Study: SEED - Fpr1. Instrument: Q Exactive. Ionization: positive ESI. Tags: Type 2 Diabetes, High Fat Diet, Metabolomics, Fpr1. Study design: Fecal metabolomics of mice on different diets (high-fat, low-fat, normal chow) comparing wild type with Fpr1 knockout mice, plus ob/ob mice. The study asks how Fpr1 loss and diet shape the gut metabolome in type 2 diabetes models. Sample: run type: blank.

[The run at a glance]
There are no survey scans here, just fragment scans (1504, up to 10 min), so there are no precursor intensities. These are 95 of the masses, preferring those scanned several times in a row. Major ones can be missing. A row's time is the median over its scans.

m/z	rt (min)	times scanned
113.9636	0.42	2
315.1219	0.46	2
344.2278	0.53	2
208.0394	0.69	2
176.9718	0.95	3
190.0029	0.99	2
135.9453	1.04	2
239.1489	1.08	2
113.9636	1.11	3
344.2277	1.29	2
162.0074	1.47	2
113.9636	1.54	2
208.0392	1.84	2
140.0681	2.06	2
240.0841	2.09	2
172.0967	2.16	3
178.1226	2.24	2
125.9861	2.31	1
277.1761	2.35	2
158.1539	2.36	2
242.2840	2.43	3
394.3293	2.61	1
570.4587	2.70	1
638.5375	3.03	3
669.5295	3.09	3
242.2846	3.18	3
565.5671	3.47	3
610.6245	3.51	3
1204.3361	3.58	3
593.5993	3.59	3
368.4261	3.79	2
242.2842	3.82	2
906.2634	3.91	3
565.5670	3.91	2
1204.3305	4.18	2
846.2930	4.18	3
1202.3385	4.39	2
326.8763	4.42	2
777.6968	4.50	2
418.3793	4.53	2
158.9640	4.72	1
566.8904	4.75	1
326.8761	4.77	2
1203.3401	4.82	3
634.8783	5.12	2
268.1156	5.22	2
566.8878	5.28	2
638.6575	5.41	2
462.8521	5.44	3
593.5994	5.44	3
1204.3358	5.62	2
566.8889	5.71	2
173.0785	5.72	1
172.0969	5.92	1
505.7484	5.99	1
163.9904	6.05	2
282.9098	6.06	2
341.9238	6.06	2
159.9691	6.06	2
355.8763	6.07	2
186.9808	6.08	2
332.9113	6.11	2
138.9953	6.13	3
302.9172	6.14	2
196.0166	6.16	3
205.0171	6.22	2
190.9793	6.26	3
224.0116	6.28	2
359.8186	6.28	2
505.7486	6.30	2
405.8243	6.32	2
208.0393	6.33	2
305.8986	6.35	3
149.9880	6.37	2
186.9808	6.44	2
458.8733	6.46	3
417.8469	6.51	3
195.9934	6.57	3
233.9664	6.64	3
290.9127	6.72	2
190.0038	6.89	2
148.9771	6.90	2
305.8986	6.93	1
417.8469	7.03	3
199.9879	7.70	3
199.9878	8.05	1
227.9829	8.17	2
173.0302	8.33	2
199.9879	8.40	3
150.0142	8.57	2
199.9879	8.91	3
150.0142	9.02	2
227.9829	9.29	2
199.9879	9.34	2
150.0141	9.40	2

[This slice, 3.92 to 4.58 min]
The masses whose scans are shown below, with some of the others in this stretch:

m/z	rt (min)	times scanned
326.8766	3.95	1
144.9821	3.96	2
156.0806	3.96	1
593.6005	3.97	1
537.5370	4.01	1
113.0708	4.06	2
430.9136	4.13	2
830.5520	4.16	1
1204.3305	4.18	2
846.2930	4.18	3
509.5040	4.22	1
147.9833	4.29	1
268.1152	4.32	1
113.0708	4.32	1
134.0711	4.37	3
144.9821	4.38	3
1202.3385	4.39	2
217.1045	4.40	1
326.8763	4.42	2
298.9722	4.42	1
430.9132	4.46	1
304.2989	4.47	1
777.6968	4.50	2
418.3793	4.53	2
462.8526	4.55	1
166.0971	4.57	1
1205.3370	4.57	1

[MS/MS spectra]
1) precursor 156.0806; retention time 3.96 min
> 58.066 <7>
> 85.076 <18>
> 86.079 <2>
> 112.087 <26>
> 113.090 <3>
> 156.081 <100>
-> Not annotated.

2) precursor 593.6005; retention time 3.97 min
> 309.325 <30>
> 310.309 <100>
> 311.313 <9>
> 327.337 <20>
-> Likely CCCCCCCCCCCCCCCCCC(=O)NCCNC(=O)CCCCCCCCCCCCCCCCC or a close isomer (C38H76N2O2, [M+H]+). Likely class: Fatty Acyls.
Fragment ions: 309.325 C20H41N2+; 310.309 C20H40NO+; 327.337 C20H43N2O+

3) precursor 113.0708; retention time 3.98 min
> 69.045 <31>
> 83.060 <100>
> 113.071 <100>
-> Likely formula C5H8N2O ([M+H]+, ion C5H9N2O+).
Fragment ions: 69.045 C3H5N2+ (C2H4O lost); 83.060 C4H7N2+ (CH2O lost); 113.071 precursor

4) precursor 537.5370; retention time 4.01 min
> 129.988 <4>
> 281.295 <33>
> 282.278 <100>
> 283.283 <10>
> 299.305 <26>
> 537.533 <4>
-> Tentatively N-[2-(hexadecanoylamino)ethyl]hexadecanamide, CCCCCCCCCCCCCCCC(=O)NCCNC(=O)CCCCCCCCCCCCCCC or a related isomer (C34H68N2O2, [M+H]+).
Candidates for C34H68N2O2 [M+H]+, with the chance of each: 0.40 N-[2-(hexadecanoylamino)ethyl]hexadecanamide, CCCCCCCCCCCCCCCC(=O)NCCNC(=O)CCCCCCCCCCCCCCC; 0.60 none of these
Fragment ions: 281.295 C18H37N2+; 282.278 C18H36NO+; 299.305 C18H39N2O+; 537.533 precursor

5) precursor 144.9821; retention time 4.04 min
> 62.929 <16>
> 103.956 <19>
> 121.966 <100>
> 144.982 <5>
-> Reads as inorganic or metal-containing ion.

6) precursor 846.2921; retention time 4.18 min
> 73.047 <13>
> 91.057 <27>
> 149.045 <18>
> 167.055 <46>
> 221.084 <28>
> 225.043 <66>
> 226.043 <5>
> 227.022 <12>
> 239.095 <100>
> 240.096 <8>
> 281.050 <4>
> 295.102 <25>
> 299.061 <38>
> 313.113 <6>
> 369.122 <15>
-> Reads as siloxane background ion.

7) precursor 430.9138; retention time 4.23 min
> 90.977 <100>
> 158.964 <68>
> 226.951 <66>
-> Reads as salt cluster ion.

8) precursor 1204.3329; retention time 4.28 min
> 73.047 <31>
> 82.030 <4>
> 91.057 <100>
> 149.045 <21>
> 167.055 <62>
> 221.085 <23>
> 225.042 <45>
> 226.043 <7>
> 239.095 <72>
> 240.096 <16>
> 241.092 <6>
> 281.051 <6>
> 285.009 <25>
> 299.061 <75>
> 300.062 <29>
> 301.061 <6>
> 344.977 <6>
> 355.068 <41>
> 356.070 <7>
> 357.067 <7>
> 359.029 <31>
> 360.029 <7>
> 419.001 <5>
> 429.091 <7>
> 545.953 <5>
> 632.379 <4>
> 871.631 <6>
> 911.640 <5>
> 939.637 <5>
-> Reads as siloxane background ion.

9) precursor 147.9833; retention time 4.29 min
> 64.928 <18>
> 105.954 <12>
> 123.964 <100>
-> Reads as inorganic or metal-containing ion.

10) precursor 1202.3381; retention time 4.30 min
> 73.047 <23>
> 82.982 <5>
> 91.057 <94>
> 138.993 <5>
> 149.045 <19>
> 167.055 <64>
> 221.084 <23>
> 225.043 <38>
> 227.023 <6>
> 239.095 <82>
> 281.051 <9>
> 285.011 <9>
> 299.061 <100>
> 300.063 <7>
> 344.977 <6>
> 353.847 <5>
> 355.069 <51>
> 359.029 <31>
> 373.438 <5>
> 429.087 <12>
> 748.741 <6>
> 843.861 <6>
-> Reads as siloxane background ion.

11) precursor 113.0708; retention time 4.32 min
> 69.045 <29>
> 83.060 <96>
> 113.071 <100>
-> Likely formula C5H8N2O ([M+H]+, ion C5H9N2O+).
Fragment ions: 69.045 C3H5N2+ (C2H4O lost); 83.060 C4H7N2+ (CH2O lost); 113.071 precursor

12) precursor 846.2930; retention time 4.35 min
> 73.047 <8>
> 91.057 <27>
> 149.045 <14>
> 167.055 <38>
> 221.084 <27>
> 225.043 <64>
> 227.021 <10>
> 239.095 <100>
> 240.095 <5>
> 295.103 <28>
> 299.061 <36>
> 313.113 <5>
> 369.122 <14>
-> Reads as siloxane background ion.

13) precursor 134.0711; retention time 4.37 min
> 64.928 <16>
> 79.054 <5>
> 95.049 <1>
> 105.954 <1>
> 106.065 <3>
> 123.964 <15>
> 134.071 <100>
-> The ion is C7H8N3+.

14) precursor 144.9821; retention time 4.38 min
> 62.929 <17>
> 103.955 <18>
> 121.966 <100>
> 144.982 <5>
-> Reads as inorganic or metal-containing ion.

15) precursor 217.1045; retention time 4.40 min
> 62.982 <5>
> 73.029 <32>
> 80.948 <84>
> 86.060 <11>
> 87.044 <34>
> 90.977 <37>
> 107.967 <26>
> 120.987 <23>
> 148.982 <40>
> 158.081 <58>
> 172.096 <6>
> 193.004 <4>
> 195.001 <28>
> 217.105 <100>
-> No confident match or formula.

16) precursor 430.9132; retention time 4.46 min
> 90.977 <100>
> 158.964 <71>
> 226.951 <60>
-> Reads as salt cluster ion.

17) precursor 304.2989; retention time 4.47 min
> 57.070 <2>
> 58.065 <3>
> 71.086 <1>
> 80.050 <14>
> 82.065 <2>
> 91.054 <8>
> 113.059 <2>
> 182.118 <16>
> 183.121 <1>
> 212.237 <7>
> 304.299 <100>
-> The ion is C21H38N+.
Fragment ions: 57.070 C4H9+; 58.065 C3H8N+; 71.086 C5H11+; 80.050 C5H6N+; 82.065 C5H8N+; 91.054 C7H7+; 212.237 C14H30N+ (C7H8 lost); 304.299 precursor

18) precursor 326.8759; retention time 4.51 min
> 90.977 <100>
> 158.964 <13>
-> Likely salt cluster ion: C2H6O6Cl2Na4K+.

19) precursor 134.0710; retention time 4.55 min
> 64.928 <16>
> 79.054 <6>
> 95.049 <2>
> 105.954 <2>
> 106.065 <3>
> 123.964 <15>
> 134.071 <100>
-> The ion is C7H8N3+.

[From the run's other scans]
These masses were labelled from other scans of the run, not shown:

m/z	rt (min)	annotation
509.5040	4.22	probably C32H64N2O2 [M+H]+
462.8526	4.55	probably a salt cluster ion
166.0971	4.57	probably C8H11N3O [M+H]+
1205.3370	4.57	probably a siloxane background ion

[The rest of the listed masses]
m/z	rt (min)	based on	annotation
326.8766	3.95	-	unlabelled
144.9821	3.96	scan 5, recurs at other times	probably an inorganic or metal-containing ion (perhaps background, or a peak's tail)
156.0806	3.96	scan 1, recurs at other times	unlabelled (perhaps background, or a peak's tail)
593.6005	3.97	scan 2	likely CCCCCCCCCCCCCCCCCC(=O)NCCNC(=O)CCCCCCCCCCCCCCCCC or an isomer, C38H76N2O2 [M+H]+, usually a lab contaminant
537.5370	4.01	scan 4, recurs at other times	tentatively N-[2-(hexadecanoylamino)ethyl]hexadecanamide or an isomer, C34H68N2O2 [M+H]+, usually a lab contaminant (perhaps background, or a peak's tail)
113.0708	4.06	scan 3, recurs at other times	probably C5H8N2O [M+H]+ (perhaps background, or a peak's tail)
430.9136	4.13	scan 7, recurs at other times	probably a salt cluster ion (perhaps background, or a peak's tail)
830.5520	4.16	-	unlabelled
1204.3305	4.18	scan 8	probably a siloxane background ion
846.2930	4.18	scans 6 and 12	probably a siloxane background ion
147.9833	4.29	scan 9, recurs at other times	probably an inorganic or metal-containing ion (perhaps background, or a peak's tail)
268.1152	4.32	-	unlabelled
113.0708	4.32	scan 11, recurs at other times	probably C5H8N2O [M+H]+ (perhaps background, or a peak's tail)
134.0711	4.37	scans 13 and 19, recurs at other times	probably C7H8N3+ (perhaps background, or a peak's tail)
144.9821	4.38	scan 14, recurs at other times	probably an inorganic or metal-containing ion (perhaps background, or a peak's tail)
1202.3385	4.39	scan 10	probably a siloxane background ion
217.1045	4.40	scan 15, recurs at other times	unlabelled (perhaps background, or a peak's tail)
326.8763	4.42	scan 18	probably a salt cluster ion
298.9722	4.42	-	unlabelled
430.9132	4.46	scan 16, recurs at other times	probably a salt cluster ion (perhaps background, or a peak's tail)
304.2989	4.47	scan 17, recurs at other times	C21H38N+ (perhaps background, or a peak's tail)
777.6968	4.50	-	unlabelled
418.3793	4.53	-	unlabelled